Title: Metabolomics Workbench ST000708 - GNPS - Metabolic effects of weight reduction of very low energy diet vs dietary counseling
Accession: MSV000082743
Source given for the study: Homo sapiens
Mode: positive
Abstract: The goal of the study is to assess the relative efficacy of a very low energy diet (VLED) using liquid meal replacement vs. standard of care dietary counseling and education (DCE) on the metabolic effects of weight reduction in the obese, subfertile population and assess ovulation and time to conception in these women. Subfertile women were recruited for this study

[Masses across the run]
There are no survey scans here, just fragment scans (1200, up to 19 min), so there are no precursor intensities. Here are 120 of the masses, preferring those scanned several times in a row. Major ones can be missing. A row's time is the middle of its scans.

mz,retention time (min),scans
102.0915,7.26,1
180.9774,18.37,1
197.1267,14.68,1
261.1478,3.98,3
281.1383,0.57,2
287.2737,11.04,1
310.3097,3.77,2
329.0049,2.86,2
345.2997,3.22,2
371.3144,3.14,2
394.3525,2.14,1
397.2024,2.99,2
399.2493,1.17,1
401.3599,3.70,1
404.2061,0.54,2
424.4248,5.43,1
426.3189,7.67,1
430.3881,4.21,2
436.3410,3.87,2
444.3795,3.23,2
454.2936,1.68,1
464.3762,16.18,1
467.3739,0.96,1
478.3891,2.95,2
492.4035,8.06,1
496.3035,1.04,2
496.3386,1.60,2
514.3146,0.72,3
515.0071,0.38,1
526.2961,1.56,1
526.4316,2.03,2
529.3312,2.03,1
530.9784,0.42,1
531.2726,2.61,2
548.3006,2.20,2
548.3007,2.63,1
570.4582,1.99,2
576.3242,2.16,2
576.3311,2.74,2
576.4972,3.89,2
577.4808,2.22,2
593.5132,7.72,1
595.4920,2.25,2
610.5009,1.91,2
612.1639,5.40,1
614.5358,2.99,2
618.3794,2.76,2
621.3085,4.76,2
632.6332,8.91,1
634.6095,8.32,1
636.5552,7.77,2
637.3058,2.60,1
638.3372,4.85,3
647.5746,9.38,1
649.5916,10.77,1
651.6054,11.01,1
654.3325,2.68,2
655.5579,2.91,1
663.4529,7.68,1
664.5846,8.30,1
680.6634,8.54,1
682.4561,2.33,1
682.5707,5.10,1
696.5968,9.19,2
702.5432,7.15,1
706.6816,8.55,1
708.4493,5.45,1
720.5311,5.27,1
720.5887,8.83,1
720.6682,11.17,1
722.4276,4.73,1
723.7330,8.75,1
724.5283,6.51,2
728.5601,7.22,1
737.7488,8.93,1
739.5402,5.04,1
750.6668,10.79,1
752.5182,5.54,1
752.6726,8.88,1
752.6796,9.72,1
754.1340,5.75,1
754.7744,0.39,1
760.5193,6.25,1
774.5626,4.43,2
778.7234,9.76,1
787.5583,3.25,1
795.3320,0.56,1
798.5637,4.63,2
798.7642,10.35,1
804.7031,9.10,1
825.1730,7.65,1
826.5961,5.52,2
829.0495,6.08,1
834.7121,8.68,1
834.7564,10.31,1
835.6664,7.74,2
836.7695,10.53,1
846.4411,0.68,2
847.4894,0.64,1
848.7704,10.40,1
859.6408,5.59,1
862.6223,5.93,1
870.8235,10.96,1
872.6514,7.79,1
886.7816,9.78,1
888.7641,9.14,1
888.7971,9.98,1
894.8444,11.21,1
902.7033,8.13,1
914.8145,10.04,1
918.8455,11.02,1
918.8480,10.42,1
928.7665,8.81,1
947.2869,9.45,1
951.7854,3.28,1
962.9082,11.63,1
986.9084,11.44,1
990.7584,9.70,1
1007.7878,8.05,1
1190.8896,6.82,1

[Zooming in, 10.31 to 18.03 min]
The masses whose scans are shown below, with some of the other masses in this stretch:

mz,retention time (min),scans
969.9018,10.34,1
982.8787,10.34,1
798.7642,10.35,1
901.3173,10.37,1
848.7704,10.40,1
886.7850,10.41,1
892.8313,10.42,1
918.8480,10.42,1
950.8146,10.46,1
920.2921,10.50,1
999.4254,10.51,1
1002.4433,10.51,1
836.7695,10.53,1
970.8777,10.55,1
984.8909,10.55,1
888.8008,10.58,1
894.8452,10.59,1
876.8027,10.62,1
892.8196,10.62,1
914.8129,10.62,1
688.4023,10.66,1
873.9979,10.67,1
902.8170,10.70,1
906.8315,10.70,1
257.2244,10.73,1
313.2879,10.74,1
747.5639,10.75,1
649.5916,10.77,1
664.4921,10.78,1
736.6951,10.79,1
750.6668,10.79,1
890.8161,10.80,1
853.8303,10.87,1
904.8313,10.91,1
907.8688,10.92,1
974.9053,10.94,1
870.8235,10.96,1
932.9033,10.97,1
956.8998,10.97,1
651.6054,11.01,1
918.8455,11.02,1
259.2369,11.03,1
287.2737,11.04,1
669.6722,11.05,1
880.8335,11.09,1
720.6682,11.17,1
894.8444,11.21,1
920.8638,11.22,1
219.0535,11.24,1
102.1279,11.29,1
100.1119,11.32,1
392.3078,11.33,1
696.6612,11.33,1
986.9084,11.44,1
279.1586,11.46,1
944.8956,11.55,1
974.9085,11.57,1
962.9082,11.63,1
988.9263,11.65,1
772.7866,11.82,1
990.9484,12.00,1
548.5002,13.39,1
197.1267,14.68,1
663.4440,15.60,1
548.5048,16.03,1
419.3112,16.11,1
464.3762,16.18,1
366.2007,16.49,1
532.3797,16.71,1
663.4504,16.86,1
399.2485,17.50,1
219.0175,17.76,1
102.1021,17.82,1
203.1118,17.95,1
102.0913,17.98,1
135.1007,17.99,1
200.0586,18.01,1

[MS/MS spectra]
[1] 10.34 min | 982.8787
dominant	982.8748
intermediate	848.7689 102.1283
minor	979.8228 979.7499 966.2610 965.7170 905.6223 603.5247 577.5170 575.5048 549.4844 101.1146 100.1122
Tentative composition C63H116NO6+.
Annotated peaks:
  575.5048 C37H67O4+
  577.5170 C37H69O4+
  848.7689 C53H102NO6+ (C10H14 lost)
  982.8748 C63H116NO6+ (precursor)

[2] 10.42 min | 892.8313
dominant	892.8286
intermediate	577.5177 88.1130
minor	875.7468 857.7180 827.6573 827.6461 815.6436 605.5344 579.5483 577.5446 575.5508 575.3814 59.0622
Tentative composition C56H110NO6+.
Annotated peaks:
  577.5177 C37H69O4+
  892.8286 C56H110NO6+ (precursor)

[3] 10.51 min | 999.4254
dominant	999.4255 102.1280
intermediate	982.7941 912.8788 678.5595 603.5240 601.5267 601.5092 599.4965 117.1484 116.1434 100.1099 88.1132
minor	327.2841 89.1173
By mass alone: 116.1434 C7H18N+, 102.1280 C6H16N+. Formula: undetermined. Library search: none.

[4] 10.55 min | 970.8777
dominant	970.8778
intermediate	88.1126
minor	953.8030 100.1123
Tentative composition C62H116NO6+.

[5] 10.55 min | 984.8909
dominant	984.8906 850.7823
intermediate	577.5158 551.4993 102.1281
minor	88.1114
Tentative composition C63H118NO6+.
Annotated peaks:
  577.5158 C37H69O4+
  850.7823 C53H104NO6+ (C10H14 lost)
  984.8906 C63H118NO6+ (precursor)

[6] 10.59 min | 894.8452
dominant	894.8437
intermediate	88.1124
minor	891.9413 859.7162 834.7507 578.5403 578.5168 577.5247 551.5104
Composition C56H112NO6+; not identified further. Likely class: Glycerolipids. This scan alone may not settle the call.

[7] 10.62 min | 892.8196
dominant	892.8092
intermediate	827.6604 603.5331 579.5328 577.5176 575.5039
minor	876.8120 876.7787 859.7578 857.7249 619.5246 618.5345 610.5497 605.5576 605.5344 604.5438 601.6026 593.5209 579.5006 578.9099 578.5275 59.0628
Tentative composition C56H108NO6+.

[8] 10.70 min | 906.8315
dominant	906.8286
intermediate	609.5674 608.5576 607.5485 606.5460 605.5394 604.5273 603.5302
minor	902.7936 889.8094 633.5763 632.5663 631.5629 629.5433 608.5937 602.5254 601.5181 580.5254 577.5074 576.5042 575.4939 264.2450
Formula: undetermined. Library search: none. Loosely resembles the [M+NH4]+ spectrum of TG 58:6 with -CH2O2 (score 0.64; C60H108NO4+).

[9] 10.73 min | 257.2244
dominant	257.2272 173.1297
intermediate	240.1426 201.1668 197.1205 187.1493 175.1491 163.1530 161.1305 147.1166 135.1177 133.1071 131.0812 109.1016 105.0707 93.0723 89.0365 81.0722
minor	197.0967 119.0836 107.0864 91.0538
Composition C19H29+; not identified further.

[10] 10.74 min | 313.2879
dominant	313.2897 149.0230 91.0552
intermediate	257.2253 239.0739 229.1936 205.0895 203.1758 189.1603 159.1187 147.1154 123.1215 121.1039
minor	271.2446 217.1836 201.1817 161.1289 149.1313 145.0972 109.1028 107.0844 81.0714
Losses from the precursor: C4H8 to 257.2253. By mass alone: 91.0552 C7H7+. Formula: undetermined. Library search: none.

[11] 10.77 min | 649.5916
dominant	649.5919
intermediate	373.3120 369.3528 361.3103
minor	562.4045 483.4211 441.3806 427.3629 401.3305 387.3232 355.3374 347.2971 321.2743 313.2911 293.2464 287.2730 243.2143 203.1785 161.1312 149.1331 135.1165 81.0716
Tentatively the lipid CE 18:2 (C45H76O2, [M+H]+).
Annotated peaks:
  149.1331 C11H17+
  203.1785 C15H23+
  287.2730 C21H35+
  293.2464 C19H33O2+
  313.2911 C23H37+
  355.3374 C26H43+
  361.3103 C24H41O2+
  369.3528 C27H45+
  373.3120 C25H41O2+
  483.4211 C33H55O2+ (C12H22 lost)
  649.5919 C45H77O2+ (precursor)

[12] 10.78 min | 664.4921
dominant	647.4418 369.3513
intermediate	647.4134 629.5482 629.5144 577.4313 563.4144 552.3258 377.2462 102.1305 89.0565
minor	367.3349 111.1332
Tentative composition C39H70NO5S+. This scan alone may not settle the call.
Chance of each structure for C39H69NO5S [M+H]+:
  CC(C)CCCC(C)C1CCC2C3CC=C4CC(OCCCCCCSC5OC(CN)C(O)C(O)C5O)CCC4(C)C3CCC12C, p=0.28
  CC(C)CCCC(C)C1CCC2C3CC=C4CC(OCCCCCCNCC5OC(S)C(O)C(O)C5O)CCC4(C)C3CCC12C, p=0.06
  CC(C)CCCC(C)C1CCC2C3CC=C4CC(OCCCCCCC(N)C5OC(S)C(O)C(O)C5O)CCC4(C)C3CCC12C, p=0.03
  none of these, p=0.63
Annotated peaks:
  369.3513 C27H45+
  563.4144 C34H59O4S+ (C5H11NO lost)

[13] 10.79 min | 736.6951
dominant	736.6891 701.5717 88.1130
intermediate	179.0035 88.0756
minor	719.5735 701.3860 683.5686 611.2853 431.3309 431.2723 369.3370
By mass alone: 88.1130 C5H14N+, 88.0756 C4H10NO+. Formula: undetermined. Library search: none.

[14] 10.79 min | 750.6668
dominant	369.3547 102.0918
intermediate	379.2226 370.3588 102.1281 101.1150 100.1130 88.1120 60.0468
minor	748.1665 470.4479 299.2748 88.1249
By mass alone: 102.1281 C6H16N+, 102.0918 C5H12NO+, 100.1130 C6H14N+, 88.1120 C5H14N+. Formula: undetermined. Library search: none.

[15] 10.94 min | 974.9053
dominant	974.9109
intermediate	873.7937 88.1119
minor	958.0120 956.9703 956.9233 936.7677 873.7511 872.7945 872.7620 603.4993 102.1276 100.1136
Tentative composition C62H120NO6+. This scan alone may not settle the call.
Annotated peaks:
  873.7937 C56H105O6+ (C6H15N lost)
  974.9109 C62H120NO6+ (precursor)

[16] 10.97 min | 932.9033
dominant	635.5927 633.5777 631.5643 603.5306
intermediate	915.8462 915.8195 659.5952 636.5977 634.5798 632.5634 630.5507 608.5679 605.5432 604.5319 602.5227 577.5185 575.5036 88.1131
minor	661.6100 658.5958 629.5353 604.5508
Tentative composition C60H118NO5+. This ion alone may not settle the call.

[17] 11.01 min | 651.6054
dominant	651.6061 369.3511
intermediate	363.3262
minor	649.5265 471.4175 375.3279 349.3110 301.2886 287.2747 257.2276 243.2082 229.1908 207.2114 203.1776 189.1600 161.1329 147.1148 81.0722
Tentatively the lipid CE 18:1 (C45H78O2, [M+H]+).
Annotated peaks:
  363.3262 C24H43O2+
  369.3511 C27H45+
  375.3279 C25H43O2+
  651.6061 C45H79O2+ (precursor)

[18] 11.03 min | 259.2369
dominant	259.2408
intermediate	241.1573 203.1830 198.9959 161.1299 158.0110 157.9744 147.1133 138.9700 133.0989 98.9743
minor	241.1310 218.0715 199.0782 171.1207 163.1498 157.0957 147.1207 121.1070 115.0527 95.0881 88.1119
By mass alone: 88.1119 C5H14N+. Formula: undetermined. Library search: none.

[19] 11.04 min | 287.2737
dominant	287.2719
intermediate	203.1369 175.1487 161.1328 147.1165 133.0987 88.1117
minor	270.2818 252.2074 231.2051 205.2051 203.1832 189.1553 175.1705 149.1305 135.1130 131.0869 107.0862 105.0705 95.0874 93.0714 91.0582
Tentative composition C21H35+.

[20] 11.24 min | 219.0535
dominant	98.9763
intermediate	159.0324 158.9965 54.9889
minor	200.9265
Reads as metal adduct ion.

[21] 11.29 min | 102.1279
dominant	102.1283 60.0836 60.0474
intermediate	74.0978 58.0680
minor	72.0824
Tentative composition C6H16N+.

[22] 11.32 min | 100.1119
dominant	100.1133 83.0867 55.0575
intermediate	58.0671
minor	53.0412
Composition C6H14N+; not identified further. This scan alone may not settle the call.

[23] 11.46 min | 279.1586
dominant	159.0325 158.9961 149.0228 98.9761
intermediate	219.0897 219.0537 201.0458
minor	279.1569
Reads as calcium adduct ion (CaC10H27N2O4+).

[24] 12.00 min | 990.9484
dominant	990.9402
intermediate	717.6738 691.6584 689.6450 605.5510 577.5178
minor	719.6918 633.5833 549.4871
Tentative composition C63H124NO6+.
Annotated peaks:
  549.4871 C35H65O4+
  577.5178 C37H69O4+
  605.5510 C39H73O4+
  633.5833 C41H77O4+
  689.6450 C45H85O4+
  691.6584 C45H87O4+
  717.6738 C47H89O4+
  990.9402 C63H124NO6+ (precursor)

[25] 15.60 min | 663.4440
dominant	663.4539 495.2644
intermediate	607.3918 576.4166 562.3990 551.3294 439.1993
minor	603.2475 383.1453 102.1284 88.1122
By mass alone: 102.1284 C6H16N+, 88.1122 C5H14N+. Formula: undetermined. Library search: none.

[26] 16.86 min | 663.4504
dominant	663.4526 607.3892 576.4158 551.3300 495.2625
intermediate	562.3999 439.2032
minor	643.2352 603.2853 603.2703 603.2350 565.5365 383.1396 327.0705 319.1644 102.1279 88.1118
Composition C42H64O4P+; not identified further.

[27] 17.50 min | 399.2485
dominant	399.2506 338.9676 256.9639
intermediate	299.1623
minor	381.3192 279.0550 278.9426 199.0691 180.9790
Tentative composition C18H40O7P+. Much of the strong signal is not assigned to this ion.

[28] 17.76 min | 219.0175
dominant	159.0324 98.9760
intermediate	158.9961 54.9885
Reads as metal adduct ion.

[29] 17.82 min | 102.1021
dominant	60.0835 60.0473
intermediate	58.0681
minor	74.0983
Tentative composition C4H12N3+. The call may need more than this one scan. Much of the strong signal is not assigned to this ion.

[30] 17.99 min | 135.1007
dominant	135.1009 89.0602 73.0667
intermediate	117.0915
Losses from the precursor: C2H6O to 89.0602. By mass alone: 117.0915 C6H13O2+, 89.0602 C4H9O2+. Formula: undetermined. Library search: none.

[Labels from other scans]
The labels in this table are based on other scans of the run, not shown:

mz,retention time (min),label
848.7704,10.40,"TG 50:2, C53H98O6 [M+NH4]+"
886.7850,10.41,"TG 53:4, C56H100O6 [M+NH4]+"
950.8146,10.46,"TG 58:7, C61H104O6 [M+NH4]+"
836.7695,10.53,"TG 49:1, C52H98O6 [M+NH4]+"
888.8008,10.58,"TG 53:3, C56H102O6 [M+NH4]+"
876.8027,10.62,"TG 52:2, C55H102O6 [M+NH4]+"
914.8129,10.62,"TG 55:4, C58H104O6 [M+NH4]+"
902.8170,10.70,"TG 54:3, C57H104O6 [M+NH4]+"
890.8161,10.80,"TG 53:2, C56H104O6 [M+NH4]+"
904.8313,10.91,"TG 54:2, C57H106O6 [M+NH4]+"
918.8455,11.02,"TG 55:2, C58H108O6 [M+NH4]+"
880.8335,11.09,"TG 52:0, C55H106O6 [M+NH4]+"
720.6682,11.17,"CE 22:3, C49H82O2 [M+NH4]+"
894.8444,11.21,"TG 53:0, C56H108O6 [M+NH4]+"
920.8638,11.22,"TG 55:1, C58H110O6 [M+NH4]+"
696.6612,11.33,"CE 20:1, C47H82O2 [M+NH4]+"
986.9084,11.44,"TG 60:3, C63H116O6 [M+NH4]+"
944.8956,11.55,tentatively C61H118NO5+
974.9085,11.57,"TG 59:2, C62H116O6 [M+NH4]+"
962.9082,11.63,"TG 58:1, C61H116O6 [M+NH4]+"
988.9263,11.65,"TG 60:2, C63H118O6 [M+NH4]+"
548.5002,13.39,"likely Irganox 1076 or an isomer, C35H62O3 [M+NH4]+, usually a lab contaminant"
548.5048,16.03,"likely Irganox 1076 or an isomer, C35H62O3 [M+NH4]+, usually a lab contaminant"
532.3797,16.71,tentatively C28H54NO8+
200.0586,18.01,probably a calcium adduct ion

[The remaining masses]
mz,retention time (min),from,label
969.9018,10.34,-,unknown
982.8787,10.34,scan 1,tentatively C63H116NO6+
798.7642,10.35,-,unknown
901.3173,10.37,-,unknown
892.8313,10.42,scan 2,tentatively C56H110NO6+
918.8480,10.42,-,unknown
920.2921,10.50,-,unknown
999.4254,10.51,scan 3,unknown
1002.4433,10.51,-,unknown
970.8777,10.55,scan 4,tentatively C62H116NO6+
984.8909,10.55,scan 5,tentatively C63H118NO6+
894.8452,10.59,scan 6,probably C56H112NO6+
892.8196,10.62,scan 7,perhaps an isotope peak of C56H108NO6+
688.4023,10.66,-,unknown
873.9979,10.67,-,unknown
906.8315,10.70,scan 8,unknown
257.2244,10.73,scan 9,probably C19H29+
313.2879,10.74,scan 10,unknown
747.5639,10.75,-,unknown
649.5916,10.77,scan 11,"tentatively CE 18:2, C45H76O2 [M+H]+"
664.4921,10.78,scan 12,tentatively C39H70NO5S+
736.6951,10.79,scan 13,unknown
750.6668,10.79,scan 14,unknown
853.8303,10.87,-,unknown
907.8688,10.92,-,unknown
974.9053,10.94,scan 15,tentatively C62H120NO6+
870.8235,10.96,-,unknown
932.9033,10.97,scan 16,tentatively C60H118NO5+
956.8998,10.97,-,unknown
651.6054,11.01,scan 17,"tentatively CE 18:1, C45H78O2 [M+H]+"
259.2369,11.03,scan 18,unknown
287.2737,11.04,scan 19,tentatively C21H35+
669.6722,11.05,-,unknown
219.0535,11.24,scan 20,probably a metal adduct ion
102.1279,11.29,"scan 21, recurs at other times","tentatively C6H16N+ (perhaps background, or a peak's tail)"
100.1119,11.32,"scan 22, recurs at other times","probably C6H14N+ (perhaps background, or a peak's tail)"
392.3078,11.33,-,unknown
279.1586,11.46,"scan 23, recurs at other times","probably a calcium adduct ion (perhaps background, or a peak's tail)"
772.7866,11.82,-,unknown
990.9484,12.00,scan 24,tentatively C63H124NO6+
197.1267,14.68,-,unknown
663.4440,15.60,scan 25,unknown
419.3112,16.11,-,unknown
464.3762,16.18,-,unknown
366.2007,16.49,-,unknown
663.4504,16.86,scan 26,probably C42H64O4P+
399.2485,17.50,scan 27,tentatively C18H40O7P+ (the spectrum may be mixed)
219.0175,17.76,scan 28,probably a metal adduct ion
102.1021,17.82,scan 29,tentatively C4H12N3+ (the spectrum may be mixed)
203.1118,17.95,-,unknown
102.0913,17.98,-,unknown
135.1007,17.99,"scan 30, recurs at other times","unknown (perhaps background, or a peak's tail)"